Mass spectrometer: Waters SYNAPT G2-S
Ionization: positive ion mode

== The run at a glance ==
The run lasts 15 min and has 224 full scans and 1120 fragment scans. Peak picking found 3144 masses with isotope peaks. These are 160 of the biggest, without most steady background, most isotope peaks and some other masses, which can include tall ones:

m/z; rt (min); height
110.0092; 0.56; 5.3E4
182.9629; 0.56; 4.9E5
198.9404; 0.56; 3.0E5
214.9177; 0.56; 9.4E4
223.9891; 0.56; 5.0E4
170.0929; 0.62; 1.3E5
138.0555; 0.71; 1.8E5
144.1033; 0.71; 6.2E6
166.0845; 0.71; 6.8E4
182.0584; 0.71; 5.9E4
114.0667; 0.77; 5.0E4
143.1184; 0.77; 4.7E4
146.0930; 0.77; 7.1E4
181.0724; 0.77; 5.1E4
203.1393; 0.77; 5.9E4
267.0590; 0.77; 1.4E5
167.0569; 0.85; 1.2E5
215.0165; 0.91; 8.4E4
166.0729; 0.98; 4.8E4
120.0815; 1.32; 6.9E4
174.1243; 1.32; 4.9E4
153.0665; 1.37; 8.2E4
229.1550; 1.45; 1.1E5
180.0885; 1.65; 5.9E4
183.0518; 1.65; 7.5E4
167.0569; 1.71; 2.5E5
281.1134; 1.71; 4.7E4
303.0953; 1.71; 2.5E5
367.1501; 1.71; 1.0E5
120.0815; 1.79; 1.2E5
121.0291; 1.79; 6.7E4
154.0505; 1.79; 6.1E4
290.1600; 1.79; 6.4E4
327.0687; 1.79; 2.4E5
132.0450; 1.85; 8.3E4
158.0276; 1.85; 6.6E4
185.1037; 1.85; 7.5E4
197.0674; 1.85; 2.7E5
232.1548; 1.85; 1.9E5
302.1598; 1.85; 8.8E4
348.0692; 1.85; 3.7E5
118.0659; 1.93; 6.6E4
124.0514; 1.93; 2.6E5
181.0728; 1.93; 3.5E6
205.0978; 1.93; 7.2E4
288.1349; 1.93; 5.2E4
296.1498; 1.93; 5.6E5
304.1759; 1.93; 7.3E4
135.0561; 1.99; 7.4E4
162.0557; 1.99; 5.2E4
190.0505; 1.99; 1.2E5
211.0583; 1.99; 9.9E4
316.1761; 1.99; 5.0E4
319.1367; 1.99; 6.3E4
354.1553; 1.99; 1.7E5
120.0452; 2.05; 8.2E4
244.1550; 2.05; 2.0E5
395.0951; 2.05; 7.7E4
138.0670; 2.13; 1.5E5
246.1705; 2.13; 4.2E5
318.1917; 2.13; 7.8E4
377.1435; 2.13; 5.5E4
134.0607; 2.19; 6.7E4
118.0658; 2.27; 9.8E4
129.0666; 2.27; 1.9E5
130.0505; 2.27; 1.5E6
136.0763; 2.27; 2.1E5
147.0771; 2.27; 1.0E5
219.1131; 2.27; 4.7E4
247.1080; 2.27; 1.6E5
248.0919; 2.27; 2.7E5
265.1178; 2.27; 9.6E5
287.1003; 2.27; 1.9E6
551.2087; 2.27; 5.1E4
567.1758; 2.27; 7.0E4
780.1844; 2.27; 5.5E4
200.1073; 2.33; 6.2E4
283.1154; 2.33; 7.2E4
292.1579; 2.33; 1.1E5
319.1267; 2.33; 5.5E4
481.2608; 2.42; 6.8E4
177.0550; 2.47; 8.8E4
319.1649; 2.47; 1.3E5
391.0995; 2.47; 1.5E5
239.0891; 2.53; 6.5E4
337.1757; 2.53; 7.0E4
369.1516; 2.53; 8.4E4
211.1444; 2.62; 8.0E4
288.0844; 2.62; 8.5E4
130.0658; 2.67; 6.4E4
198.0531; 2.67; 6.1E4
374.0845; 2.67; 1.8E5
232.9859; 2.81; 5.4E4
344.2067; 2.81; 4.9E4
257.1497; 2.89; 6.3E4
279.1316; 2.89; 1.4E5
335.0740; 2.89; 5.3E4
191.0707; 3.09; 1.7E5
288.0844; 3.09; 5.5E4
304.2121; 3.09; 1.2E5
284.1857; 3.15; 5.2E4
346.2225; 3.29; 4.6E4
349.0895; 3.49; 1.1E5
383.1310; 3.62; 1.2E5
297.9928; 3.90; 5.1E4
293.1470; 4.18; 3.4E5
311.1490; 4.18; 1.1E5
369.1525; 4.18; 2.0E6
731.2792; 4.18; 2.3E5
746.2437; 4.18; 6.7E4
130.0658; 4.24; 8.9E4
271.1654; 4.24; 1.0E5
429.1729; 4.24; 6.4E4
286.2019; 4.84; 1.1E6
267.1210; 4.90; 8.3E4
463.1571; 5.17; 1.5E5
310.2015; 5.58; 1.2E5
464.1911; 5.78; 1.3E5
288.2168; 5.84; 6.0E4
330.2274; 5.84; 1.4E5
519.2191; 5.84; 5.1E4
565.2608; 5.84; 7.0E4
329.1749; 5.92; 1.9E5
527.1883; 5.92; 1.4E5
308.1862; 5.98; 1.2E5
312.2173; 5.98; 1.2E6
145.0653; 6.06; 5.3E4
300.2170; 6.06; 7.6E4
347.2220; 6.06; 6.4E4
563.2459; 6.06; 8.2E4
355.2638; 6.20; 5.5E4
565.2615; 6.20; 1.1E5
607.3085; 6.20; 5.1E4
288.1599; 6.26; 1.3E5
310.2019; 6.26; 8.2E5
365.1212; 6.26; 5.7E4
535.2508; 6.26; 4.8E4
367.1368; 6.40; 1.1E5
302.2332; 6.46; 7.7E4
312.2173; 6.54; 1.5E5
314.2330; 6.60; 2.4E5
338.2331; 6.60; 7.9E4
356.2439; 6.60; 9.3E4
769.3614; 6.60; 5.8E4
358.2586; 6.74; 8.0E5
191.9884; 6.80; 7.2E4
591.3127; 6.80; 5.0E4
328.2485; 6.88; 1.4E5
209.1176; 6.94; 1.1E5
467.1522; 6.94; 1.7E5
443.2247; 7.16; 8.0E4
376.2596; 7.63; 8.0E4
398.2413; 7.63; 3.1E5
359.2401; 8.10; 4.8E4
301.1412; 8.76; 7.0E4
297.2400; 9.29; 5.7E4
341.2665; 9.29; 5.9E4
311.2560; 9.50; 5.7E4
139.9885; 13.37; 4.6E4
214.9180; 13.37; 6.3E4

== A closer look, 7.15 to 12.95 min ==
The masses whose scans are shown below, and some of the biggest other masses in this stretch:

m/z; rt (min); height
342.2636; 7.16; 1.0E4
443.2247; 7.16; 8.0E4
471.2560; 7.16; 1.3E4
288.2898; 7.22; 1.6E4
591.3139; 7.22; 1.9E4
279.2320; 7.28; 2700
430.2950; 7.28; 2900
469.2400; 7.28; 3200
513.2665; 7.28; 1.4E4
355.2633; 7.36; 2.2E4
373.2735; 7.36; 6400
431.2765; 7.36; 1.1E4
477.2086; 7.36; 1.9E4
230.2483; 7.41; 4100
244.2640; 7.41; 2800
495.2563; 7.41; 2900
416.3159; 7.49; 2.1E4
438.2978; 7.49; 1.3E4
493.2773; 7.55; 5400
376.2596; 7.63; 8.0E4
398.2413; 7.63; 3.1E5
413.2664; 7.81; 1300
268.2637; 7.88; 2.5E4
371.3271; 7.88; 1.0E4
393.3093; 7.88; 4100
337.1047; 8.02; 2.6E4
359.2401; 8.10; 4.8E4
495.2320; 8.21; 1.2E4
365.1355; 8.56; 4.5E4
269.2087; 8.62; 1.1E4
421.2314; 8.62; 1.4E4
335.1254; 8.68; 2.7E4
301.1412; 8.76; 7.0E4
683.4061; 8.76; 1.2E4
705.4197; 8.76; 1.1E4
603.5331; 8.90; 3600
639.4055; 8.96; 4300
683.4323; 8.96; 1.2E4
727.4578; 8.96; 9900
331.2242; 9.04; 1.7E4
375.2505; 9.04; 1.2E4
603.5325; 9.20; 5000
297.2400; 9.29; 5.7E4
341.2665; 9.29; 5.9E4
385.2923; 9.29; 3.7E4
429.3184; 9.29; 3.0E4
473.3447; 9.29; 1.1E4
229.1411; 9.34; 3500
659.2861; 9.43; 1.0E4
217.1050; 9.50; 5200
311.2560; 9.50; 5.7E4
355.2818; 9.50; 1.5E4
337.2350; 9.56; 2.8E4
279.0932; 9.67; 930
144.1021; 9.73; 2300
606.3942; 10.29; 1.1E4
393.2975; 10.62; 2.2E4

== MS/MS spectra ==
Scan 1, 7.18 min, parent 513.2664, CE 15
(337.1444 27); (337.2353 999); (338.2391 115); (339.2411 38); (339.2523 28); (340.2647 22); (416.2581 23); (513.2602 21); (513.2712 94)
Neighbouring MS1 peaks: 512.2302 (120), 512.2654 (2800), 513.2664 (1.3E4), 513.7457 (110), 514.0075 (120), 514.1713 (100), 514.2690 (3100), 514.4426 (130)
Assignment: Ion C24H42NaO10+, likely [M+Na]+ of C24H42O10; structure open. Confidence 0.76.
Structure candidates for C24H42O10 [M+Na]+, most likely first:
10-Hydroxy-octadec-12Z-enoate-9-glucuronide, CCCCCC=CCC(O)C(CCCCCCCC(=O)O)OC1OC(C(=O)O)C(O)C(O)C1O 0.09
9-Hydroxy-10-O-glucuronoside-12Z-octadecenoate, CCCCCC=CCC(OC1OC(C(=O)O)C(O)C(O)C1O)C(O)CCCCCCCC(=O)O 0.07
12-Hydroxy-13-O-glucuronoside-octadec-9Z-enoate, CCCCCC(O)C(CC=CCCCCCCCC(=O)O)OC1OC(C(=O)O)C(O)C(O)C1O 0.06
12-O-Glucuronoside-13-hydroxyoctadec-9Z-enoate, CCCCCC(OC1OC(C(=O)O)C(O)C(O)C1O)C(O)CC=CCCCCCCCC(=O)O 0.06
none of these 0.72
Assigned peaks:
337.2353: C18H34NaO4+ (loss of C6H8O6)
513.2712: C24H42NaO10+ precursor

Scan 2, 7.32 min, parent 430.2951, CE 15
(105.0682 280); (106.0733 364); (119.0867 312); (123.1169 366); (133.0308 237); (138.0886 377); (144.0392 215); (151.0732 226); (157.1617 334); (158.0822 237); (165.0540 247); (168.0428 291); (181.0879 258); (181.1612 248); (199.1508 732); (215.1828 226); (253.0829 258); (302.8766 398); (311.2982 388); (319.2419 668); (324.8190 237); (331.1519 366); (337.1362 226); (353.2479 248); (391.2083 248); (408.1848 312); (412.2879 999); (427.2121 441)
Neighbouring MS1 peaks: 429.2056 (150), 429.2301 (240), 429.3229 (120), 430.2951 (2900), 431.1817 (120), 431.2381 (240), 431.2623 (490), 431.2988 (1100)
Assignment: Tentative composition C26H40NO4+.

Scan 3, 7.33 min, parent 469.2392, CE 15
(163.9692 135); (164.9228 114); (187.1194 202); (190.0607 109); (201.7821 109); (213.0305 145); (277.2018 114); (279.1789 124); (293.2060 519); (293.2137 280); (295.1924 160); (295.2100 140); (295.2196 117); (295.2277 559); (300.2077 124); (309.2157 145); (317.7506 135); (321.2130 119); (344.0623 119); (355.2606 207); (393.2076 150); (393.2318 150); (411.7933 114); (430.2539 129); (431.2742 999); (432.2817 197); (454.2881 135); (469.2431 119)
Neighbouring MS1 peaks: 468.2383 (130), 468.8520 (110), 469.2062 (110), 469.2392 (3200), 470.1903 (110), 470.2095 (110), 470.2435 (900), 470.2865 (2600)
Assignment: Precursor loses C6H8O6 to 293.2060.

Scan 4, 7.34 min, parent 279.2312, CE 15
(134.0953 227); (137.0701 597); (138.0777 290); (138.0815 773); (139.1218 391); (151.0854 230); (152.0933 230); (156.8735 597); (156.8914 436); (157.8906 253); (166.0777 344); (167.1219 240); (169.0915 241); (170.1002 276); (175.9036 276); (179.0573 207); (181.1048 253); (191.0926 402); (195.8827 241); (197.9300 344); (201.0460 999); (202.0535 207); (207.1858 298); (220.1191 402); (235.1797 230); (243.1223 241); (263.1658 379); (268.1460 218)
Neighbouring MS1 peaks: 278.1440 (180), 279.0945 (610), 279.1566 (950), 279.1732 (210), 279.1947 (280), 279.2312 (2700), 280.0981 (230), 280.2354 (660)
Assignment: Tentative composition C18H31O2+. This scan alone may not settle the call. Some main peaks are unassigned, so the spectrum may be mixed. The spectrum may be mixed.

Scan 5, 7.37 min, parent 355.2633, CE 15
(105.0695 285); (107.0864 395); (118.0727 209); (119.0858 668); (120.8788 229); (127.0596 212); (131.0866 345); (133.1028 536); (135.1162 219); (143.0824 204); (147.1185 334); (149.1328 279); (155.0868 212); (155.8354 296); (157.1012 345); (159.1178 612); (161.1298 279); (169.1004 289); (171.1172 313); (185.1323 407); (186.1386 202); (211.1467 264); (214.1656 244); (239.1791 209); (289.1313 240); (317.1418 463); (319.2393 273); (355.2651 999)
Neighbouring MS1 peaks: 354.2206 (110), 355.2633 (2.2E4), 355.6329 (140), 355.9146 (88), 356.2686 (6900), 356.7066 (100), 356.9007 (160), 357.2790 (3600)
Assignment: Tentative composition C24H35O2+.

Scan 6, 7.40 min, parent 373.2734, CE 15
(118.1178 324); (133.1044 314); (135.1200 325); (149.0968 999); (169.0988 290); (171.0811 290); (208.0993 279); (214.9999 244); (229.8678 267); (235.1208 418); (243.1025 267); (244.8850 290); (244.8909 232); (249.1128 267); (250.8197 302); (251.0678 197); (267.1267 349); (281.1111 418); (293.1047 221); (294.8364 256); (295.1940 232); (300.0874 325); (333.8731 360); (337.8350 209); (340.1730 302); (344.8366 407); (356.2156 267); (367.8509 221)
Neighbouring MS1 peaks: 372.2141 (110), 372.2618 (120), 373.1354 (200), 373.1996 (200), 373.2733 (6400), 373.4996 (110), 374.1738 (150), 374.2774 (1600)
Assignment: Tentative composition C24H37O3+. Some main peaks are unassigned, so the spectrum may be mixed.

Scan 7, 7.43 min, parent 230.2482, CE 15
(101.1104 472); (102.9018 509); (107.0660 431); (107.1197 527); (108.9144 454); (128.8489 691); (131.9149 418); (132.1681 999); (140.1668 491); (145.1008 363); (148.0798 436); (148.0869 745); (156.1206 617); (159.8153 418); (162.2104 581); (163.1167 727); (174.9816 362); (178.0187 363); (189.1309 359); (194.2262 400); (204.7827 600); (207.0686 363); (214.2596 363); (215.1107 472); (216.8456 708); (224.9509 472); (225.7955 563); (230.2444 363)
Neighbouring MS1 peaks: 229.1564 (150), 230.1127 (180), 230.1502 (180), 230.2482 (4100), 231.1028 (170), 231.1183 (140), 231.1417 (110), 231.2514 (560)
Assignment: Tentative composition C14H32NO+. Some main peaks are unassigned, so the spectrum may be mixed.

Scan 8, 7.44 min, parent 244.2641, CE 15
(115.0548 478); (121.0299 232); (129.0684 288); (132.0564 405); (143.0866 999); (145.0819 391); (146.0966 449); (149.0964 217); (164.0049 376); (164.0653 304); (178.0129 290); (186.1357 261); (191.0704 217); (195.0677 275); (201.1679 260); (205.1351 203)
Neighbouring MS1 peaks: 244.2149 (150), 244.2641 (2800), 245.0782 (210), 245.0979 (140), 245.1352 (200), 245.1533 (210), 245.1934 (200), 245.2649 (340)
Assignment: No confident match or formula.

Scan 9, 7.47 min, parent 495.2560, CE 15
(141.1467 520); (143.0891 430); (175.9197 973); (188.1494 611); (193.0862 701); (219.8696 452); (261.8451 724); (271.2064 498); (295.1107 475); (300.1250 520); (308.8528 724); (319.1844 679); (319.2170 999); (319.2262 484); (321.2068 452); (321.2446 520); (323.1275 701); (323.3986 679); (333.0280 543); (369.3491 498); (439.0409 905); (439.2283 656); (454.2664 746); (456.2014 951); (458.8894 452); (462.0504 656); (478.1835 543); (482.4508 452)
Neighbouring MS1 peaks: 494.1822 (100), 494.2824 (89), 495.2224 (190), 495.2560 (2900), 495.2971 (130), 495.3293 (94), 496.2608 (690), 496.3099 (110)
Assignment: Tentative composition C24H40NaO9+. Another ion of the same compound would help confirm this. Some main peaks are unassigned, so the spectrum may be mixed.

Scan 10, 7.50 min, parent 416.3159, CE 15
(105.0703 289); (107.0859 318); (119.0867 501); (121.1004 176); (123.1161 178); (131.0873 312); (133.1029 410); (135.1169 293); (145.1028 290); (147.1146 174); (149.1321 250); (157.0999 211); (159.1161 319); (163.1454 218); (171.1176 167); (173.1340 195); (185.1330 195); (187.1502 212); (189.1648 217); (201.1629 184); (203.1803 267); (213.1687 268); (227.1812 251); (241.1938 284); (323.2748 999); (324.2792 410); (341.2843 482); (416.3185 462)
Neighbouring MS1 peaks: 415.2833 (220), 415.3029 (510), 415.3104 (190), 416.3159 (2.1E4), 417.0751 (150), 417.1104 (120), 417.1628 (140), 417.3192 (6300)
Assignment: A weak lead: FA 24:5 amide of glycine, C26H41NO3, [M+H]+. Confidence 0.62.
Assigned peaks:
105.0703: C8H9+
107.0859: C8H11+
119.0867: C9H11+
121.1004: C9H13+
123.1161: C9H15+
135.1169: C10H15+
149.1321: C11H17+
157.0999: C12H13+
159.1161: C12H15+
171.1176: C13H15+
173.1340: C13H17+
185.1330: C14H17+
189.1648: C14H21+
201.1629: C15H21+
203.1803: C15H23+
227.1812: C17H23+ (loss of C9H19NO3)
241.1938: C18H25+ (loss of C8H17NO3)
323.2748: C24H35+ (loss of C2H7NO3)
341.2843: C24H37O+ (loss of C2H5NO2)
416.3185: C26H42NO3+ precursor

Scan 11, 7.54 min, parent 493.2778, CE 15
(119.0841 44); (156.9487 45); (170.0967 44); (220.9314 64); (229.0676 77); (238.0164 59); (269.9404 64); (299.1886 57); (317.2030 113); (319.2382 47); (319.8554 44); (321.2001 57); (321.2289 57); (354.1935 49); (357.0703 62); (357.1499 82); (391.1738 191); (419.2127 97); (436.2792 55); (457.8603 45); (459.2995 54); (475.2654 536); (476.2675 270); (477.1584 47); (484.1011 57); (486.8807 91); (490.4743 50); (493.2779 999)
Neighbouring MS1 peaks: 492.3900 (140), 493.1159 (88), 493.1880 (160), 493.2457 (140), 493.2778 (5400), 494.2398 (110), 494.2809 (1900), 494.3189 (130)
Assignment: Precursor loses H2O to 475.2654. Small ions: 170.0967 C12H12N+.

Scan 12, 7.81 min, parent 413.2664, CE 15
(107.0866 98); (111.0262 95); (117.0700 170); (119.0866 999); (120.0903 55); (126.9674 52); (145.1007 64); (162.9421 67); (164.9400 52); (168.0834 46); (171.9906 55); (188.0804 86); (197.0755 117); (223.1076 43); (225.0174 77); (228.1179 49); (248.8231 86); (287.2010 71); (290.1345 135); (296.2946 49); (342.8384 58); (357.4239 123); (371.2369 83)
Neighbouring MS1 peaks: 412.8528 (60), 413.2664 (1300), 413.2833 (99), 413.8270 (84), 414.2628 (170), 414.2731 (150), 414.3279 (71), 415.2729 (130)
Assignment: Small ions: 119.0866 C9H11+, 117.0700 C9H9+, 107.0866 C8H11+.

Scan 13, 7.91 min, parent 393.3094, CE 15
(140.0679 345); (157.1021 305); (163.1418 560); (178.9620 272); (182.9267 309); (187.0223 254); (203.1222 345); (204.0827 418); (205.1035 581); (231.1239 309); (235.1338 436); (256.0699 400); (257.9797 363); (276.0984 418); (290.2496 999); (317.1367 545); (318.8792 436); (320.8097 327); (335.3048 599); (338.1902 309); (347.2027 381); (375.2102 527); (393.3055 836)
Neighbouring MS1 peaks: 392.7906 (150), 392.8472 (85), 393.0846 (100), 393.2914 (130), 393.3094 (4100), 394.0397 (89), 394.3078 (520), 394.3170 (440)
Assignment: Tentative composition C21H42N2NaO3+. Another ion of the same compound would help confirm this. Some main peaks are unassigned, so the spectrum may be mixed.

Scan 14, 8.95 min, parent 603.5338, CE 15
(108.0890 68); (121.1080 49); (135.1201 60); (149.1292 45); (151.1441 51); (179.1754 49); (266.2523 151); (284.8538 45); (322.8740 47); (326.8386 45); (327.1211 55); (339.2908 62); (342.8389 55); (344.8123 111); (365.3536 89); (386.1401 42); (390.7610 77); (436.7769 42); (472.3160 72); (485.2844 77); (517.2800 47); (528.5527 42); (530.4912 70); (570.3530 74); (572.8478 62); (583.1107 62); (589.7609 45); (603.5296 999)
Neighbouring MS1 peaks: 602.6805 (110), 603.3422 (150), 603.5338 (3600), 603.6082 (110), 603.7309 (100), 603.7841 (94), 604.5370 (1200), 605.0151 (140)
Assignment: Tentative composition C39H71O4+.

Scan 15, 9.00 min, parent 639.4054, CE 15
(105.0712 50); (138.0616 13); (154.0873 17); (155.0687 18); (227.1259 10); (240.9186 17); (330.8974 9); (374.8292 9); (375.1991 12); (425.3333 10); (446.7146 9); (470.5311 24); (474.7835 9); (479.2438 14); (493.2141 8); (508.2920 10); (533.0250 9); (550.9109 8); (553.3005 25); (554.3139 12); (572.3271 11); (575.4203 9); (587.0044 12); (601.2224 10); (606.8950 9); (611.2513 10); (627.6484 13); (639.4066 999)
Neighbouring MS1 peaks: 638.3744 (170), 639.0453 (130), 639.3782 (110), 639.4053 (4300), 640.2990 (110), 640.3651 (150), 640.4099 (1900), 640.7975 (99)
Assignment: Tentative composition C35H59O10+. This scan alone may not settle the call.

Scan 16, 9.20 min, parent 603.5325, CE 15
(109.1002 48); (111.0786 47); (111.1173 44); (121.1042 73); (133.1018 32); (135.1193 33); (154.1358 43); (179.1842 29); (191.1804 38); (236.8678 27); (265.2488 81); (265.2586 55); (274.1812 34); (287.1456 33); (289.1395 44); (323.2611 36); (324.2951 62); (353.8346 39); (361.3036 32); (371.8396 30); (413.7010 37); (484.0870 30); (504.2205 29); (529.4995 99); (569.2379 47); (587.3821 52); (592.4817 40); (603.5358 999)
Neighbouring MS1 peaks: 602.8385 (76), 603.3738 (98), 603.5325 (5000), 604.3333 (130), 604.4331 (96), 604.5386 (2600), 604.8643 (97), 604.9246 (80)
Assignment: Tentative composition C39H71O4+.

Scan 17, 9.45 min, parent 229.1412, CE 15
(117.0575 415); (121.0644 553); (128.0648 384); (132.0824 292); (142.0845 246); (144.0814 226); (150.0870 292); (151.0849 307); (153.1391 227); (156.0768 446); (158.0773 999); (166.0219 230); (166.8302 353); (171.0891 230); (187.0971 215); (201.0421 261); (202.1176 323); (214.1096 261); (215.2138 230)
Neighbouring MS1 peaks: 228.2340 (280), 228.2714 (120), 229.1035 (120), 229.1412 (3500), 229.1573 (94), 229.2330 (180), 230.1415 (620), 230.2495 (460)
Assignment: Small ions: 153.1391 C9H17N2+.

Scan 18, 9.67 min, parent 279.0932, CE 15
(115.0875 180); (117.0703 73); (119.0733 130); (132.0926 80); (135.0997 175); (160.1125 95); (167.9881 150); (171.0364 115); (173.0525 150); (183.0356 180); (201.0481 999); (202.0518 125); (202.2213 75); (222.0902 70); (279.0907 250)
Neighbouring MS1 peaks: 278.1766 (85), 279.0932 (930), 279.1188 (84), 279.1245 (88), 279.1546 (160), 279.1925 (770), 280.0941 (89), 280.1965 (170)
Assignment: Tentatively Triphenylphosphine oxide, O=P(c1ccccc1)(c1ccccc1)c1ccccc1 (C18H15OP, [M+H]+). This scan alone may not settle the call. Confidence 0.57. The spectrum may be mixed.
Structure candidates for C18H15OP [M+H]+, most likely first:
Triphenylphosphine oxide, O=P(c1ccccc1)(c1ccccc1)c1ccccc1 0.57
none of these 0.43
Assigned peaks:
201.0481: C12H10OP+ (loss of C6H6)
279.0907: C18H16OP+ precursor

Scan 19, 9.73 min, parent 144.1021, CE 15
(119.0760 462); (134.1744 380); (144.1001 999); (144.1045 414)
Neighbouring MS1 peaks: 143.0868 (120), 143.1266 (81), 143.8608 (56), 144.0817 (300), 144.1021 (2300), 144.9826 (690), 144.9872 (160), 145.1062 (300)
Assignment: Tentative composition C7H14NO2+. This scan alone may not settle the call.

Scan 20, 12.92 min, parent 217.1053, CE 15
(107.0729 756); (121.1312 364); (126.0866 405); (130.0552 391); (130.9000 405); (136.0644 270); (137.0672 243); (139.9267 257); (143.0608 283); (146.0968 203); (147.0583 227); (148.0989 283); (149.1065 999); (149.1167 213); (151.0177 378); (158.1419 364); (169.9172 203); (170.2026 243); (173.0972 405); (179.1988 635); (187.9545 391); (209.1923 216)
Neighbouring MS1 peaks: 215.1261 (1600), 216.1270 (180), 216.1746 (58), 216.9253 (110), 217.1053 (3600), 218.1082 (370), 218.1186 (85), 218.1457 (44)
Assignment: Small ions: 149.1167 C7H17O3+.

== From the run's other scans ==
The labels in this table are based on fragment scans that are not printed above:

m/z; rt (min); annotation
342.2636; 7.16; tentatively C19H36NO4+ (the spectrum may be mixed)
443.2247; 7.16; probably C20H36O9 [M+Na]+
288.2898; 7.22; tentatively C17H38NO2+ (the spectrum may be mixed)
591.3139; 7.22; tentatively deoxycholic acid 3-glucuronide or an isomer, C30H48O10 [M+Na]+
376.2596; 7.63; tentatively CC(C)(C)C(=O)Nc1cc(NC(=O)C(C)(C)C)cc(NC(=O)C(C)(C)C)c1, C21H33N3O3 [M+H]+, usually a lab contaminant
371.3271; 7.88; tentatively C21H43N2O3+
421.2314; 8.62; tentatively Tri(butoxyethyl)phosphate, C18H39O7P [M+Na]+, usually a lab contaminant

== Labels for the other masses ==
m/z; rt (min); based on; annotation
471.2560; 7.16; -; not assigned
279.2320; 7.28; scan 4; tentatively C18H31O2+ (the spectrum may be mixed)
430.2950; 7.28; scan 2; tentatively C26H40NO4+
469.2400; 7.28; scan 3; not assigned
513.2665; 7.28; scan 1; probably C24H42O10 [M+Na]+
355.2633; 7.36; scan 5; tentatively C24H35O2+
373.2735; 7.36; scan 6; tentatively C24H37O3+ (the spectrum may be mixed)
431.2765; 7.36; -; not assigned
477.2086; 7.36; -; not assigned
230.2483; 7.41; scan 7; tentatively C14H32NO+ (the spectrum may be mixed)
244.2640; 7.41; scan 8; not assigned
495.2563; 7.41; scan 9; tentatively C24H40NaO9+ (the spectrum may be mixed)
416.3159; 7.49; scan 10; tentatively FA 24:5 amide of glycine, C26H41NO3 [M+H]+
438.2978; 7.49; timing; probably [M+Na]+ of the molecule that gives 416.3159 (tentatively FA 24:5 amide of glycine)
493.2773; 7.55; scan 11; not assigned
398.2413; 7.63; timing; probably [M+Na]+ of the molecule that gives 376.2596 (C21H33N3O3), usually a lab contaminant
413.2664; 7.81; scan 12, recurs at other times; not assigned (perhaps background, or a peak's tail)
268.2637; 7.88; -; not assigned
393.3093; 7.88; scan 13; tentatively C21H42N2NaO3+ (the spectrum may be mixed)
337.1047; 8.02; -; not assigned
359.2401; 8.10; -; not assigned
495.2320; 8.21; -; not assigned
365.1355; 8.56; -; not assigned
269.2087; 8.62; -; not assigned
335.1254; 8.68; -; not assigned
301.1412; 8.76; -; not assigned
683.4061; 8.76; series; probably an ethoxylated polymer, in a series 44.026 Da apart in neutral mass
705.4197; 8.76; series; probably an ethoxylated polymer, in a series 44.026 Da apart in neutral mass
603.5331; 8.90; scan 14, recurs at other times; tentatively C39H71O4+ (perhaps background, or a peak's tail)
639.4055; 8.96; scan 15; tentatively C35H59O10+, in a PEG-type series, so probably a contaminant
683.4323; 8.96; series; probably an ethoxylated polymer, in a series 44.026 Da apart in neutral mass
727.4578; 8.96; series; probably an ethoxylated polymer, in a series 44.026 Da apart in neutral mass
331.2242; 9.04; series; probably an ethoxylated polymer, in a series 44.026 Da apart in neutral mass
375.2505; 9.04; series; probably an ethoxylated polymer, in a series 44.026 Da apart in neutral mass
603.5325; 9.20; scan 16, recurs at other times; tentatively C39H71O4+ (perhaps background, or a peak's tail)
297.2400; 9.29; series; probably an ethoxylated polymer, in a series 44.026 Da apart in neutral mass
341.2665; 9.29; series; probably an ethoxylated polymer, in a series 44.026 Da apart in neutral mass
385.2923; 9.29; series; probably an ethoxylated polymer, in a series 44.026 Da apart in neutral mass
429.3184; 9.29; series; probably an ethoxylated polymer, in a series 44.026 Da apart in neutral mass
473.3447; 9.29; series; probably an ethoxylated polymer, in a series 44.026 Da apart in neutral mass
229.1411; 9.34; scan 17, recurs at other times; not assigned (perhaps background, or a peak's tail)
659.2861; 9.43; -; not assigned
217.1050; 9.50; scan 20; not assigned
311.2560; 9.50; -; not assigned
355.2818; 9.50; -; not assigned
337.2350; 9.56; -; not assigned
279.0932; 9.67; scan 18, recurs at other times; tentatively Triphenylphosphine oxide, C18H15OP [M+H]+ (the spectrum may be mixed), usually a lab contaminant (perhaps background, or a peak's tail)
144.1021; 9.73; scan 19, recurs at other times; tentatively C7H14NO2+ (perhaps background, or a peak's tail)
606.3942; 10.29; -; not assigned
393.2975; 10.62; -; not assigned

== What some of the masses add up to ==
- At 7.49 min, 2 masses probably come from one molecule, tentatively FA 24:5 amide of glycine (C26H41NO3): 416.3159 [M+H]+ and 438.2978 [M+Na]+.
- At 7.63 min, 2 masses probably come from one molecule, tentatively CC(C)(C)C(=O)Nc1cc(NC(=O)C(C)(C)C)cc(NC(=O)C(C)(C)C)c1 (C21H33N3O3), usually a lab contaminant: 376.2596 [M+H]+ and 398.2413 [M+Na]+.